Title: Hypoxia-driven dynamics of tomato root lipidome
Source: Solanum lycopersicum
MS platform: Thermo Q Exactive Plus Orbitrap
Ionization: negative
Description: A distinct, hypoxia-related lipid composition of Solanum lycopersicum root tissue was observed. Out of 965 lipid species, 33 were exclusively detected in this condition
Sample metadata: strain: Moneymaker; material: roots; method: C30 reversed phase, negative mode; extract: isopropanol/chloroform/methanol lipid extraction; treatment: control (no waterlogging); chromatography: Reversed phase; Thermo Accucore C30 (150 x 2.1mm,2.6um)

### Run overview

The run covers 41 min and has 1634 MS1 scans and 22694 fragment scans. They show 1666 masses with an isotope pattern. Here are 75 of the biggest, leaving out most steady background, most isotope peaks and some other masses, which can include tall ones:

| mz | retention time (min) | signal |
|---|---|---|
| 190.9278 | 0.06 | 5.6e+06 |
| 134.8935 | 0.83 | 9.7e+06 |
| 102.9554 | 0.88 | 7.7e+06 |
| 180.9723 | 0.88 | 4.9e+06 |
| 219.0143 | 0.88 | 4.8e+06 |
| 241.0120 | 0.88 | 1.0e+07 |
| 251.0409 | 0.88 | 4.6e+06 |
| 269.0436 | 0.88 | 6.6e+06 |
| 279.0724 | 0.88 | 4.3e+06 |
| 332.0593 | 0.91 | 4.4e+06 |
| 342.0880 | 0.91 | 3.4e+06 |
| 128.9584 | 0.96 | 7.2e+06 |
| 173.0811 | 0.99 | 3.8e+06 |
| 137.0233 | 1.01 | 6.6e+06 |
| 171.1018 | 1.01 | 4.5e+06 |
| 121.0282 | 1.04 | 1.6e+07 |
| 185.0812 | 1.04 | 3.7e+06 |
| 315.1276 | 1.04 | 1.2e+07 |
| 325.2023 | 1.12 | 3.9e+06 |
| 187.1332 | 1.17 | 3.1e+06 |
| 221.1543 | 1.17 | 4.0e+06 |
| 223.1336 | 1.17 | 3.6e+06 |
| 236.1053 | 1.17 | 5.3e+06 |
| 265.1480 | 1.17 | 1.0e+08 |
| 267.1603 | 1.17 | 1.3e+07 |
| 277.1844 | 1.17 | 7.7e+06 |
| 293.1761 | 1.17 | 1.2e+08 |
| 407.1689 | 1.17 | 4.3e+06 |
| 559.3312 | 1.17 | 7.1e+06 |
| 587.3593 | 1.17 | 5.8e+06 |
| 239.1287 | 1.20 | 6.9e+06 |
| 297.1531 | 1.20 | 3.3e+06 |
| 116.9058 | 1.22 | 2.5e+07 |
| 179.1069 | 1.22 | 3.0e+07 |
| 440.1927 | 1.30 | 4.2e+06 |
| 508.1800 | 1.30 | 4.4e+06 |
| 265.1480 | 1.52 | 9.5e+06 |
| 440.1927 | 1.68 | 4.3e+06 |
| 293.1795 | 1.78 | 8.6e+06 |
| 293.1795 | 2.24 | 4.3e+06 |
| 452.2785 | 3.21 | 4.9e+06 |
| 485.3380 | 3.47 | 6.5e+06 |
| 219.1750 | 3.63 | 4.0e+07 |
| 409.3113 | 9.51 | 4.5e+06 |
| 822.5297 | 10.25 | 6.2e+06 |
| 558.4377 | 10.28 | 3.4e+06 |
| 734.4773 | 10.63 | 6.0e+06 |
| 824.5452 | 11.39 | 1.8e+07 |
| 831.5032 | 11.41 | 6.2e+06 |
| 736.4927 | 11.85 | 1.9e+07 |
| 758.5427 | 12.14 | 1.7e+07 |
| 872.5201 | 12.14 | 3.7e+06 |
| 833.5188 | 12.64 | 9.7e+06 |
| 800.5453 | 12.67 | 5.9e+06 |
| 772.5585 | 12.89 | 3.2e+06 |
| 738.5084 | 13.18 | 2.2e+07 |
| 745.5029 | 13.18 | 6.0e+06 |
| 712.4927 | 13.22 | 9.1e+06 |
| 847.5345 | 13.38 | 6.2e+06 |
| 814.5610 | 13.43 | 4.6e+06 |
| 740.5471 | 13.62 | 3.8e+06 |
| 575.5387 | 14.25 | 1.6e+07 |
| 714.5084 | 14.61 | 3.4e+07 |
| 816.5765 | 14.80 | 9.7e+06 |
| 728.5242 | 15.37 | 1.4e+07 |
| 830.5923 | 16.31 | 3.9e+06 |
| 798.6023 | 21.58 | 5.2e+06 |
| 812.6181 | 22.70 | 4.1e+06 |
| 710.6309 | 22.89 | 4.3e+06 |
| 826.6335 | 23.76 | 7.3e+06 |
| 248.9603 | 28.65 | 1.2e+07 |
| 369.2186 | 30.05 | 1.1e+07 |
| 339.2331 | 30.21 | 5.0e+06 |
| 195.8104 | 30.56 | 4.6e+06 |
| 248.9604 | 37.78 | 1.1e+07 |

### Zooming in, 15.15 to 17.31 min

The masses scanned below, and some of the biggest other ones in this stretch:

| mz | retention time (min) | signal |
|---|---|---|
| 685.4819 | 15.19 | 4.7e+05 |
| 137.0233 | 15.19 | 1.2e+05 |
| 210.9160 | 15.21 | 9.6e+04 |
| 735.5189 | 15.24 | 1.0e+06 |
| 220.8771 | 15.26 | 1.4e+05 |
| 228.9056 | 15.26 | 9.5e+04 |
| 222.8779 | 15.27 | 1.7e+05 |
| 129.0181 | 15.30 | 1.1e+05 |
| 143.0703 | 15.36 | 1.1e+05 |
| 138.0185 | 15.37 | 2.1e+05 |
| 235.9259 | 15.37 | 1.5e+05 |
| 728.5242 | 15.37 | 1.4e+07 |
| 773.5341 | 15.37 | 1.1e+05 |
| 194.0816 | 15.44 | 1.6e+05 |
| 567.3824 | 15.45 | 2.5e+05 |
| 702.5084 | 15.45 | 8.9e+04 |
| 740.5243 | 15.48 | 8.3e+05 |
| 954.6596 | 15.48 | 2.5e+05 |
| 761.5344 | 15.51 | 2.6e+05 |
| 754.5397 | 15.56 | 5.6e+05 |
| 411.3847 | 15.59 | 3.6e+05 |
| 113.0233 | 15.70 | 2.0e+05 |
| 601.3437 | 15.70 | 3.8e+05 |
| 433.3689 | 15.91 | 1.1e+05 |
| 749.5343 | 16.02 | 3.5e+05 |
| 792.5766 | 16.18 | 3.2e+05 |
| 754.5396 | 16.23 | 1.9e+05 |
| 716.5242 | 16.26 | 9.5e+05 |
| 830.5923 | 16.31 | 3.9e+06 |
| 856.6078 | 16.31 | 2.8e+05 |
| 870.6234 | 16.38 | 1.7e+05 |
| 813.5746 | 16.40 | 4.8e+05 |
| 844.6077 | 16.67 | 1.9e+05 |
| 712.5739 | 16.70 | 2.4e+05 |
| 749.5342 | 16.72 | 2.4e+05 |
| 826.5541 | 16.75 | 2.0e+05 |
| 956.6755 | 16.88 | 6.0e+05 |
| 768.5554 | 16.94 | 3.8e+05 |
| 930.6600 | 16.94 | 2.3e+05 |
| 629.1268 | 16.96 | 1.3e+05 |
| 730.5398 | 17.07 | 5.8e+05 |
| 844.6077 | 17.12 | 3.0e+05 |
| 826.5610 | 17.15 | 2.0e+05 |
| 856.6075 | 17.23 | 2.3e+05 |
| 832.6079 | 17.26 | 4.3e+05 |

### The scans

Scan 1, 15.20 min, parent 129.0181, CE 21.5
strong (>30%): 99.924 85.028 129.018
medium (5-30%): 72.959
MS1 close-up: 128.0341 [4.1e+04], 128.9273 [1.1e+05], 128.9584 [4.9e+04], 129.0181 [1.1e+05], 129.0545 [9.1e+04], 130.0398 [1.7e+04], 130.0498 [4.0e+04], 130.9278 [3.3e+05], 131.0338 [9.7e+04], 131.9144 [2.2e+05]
Reads as inorganic or metal-containing ion. This scan alone may not settle the call. Estimated probability 0.78. The spectrum may be mixed.

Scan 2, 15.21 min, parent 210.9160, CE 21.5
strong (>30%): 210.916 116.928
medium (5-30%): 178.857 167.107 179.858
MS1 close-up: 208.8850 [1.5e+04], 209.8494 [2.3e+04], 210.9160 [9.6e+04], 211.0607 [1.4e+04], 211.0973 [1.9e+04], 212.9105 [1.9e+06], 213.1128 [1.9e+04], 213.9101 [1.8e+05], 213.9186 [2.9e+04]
Reads as inorganic or metal-containing ion. Estimated probability 0.80.

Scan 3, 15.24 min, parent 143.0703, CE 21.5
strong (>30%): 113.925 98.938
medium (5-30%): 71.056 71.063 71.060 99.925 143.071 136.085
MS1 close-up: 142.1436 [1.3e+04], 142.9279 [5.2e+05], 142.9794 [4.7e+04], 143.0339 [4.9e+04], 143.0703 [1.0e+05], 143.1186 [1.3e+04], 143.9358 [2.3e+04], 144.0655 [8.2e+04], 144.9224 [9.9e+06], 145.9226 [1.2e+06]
Reads as inorganic or metal-containing ion. Estimated probability 0.80. The spectrum may be mixed.

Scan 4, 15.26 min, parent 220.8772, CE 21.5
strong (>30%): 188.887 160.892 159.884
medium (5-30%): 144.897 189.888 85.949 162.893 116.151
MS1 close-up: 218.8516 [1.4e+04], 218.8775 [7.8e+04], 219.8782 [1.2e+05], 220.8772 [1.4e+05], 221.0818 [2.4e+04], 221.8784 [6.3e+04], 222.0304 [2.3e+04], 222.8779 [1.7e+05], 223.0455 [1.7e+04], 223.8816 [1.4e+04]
Reads as inorganic or metal-containing ion. Estimated probability 0.80.

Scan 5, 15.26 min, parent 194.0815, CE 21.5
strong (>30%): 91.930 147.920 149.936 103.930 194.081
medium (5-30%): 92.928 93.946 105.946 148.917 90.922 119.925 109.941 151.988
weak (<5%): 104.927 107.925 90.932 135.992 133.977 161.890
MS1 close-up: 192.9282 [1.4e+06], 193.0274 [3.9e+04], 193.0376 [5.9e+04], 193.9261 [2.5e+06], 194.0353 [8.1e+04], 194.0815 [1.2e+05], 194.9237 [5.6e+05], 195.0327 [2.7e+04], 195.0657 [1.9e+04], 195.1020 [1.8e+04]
Reads as inorganic or metal-containing ion. Estimated probability 0.80. The spectrum may be mixed.

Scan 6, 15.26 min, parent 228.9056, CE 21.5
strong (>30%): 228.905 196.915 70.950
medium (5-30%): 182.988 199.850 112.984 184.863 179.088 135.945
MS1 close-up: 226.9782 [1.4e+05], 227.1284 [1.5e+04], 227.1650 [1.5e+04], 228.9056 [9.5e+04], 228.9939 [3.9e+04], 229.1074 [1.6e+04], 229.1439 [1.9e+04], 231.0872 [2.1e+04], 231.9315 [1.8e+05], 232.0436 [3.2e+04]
Reads as inorganic or metal-containing ion. Estimated probability 0.80.

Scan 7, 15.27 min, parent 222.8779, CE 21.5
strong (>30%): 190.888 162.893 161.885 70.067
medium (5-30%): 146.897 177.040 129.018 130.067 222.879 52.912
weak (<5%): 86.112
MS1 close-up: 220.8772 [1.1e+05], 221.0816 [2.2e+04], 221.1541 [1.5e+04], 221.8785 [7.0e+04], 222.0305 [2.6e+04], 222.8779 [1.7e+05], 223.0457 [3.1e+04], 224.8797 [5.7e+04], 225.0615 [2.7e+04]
Reads as inorganic or metal-containing ion. Estimated probability 0.80.

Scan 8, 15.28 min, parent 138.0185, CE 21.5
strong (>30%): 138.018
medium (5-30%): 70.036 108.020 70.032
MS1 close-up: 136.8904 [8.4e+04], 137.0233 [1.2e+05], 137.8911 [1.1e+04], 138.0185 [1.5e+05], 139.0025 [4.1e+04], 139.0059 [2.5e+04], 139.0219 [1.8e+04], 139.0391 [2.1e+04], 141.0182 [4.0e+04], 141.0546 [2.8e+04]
Reads as inorganic or metal-containing ion. This scan alone may not settle the call. Estimated probability 0.78.

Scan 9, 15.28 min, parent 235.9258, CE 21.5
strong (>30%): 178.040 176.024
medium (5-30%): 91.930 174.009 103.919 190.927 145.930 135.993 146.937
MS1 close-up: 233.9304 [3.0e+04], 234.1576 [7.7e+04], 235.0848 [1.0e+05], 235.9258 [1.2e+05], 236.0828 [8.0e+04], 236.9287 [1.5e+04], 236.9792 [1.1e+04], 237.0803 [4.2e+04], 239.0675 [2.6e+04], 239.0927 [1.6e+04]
Reads as inorganic or metal-containing ion. This scan alone may not settle the call. Estimated probability 0.78.

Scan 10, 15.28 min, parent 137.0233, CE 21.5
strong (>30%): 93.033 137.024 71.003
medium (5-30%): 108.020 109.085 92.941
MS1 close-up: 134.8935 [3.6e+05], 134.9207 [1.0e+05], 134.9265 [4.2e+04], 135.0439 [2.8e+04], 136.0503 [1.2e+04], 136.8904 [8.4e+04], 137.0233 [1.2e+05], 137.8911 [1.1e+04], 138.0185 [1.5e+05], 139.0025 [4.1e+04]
Mass differences fit CO2 to 93.033. Formula: undetermined. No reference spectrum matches.

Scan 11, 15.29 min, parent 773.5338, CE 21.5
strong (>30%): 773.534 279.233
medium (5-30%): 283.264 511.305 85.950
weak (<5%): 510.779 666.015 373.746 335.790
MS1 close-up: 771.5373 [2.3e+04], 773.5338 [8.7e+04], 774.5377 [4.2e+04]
Likely formula C42H79O10P ([M-H]-, ion C42H78O10P-). Estimated probability 0.98.
Annotated peaks:
279.233 C18H31O2-
283.264 C18H35O2-
511.305 C24H48O9P-
773.534 C42H78O10P- (precursor)

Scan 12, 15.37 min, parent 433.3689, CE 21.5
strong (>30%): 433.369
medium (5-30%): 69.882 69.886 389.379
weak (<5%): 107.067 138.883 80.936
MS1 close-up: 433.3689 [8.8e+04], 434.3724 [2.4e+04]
Composition C28H49O3-; not identified further. This scan alone may not settle the call.

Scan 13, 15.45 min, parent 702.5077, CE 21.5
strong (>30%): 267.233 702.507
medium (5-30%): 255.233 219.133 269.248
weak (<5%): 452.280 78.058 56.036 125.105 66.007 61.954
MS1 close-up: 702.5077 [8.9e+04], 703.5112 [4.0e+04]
Likely formula C38H74NO8P ([M-H]-, ion C38H73NO8P-). Estimated probability 0.98.
Annotated peaks:
255.233 C16H31O2-
267.233 C17H31O2-
269.248 C17H33O2-
702.507 C38H73NO8P- (precursor)

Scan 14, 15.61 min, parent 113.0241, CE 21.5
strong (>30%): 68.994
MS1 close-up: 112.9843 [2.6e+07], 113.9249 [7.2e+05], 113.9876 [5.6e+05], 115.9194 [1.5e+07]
Best ion formula, uncertain: C5H5O3-. May be an in-source fragment. Much of the strong signal is not assigned to this ion. The spectrum may be mixed.

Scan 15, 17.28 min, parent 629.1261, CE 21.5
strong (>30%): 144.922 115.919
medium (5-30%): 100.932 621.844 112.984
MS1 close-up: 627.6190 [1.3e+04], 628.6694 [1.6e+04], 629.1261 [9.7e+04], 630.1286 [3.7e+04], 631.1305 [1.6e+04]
Reads as inorganic or metal-containing ion. This scan alone may not settle the call. Estimated probability 0.78.

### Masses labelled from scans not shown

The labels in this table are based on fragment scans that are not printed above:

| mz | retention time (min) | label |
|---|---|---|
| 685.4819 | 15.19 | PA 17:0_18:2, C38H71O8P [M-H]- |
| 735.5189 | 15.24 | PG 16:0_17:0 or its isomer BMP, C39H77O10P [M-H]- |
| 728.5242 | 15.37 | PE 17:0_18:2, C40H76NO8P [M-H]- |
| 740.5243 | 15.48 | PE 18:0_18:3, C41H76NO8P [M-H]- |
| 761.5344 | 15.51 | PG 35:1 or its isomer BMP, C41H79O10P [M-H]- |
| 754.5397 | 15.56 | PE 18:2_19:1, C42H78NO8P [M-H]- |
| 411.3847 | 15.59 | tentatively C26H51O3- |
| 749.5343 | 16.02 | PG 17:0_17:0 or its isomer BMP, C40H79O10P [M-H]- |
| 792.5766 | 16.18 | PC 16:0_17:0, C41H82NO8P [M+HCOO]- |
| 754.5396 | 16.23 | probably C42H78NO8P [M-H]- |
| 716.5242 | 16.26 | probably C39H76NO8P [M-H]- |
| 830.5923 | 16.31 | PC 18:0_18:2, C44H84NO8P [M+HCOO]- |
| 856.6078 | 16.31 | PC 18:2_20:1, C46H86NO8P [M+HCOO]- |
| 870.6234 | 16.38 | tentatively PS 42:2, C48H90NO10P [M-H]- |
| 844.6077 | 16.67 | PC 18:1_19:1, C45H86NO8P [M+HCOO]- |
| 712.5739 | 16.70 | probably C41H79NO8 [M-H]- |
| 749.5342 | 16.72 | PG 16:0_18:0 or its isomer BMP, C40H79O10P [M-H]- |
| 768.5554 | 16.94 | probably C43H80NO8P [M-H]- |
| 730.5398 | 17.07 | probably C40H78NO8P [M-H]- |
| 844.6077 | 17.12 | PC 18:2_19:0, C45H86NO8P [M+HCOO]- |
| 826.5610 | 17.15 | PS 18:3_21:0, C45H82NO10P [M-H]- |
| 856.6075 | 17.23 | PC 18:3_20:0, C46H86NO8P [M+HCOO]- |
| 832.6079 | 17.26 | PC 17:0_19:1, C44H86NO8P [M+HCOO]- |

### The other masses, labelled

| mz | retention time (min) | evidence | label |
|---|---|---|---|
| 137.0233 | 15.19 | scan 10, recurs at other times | unknown (perhaps background, or a peak's tail) |
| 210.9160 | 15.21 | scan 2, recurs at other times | probably an inorganic or metal-containing ion (perhaps background, or a peak's tail) |
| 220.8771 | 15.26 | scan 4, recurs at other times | probably an inorganic or metal-containing ion (perhaps background, or a peak's tail) |
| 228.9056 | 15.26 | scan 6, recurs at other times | probably an inorganic or metal-containing ion (perhaps background, or a peak's tail) |
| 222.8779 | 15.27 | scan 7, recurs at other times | probably an inorganic or metal-containing ion (perhaps background, or a peak's tail) |
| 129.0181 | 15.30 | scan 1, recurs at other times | probably an inorganic or metal-containing ion (perhaps background, or a peak's tail) |
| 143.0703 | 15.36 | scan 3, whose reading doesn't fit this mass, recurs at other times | unknown (perhaps background, or a peak's tail) |
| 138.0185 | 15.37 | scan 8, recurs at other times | probably an inorganic or metal-containing ion (perhaps background, or a peak's tail) |
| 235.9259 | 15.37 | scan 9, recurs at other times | probably an inorganic or metal-containing ion (perhaps background, or a peak's tail) |
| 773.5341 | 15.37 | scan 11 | probably C42H79O10P [M-H]- |
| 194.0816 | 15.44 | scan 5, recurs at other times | probably an inorganic or metal-containing ion (perhaps background, or a peak's tail) |
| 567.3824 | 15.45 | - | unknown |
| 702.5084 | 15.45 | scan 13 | probably C38H74NO8P [M-H]- |
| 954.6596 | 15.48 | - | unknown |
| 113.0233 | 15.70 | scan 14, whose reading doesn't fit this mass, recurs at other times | unknown (perhaps background, or a peak's tail) |
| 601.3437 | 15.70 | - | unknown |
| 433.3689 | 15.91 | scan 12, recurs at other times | probably C28H49O3- (perhaps background, or a peak's tail) |
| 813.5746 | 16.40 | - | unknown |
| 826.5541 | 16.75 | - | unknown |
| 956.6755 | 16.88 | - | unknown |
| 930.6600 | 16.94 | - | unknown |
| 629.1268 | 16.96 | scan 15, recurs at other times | probably an inorganic or metal-containing ion (perhaps background, or a peak's tail) |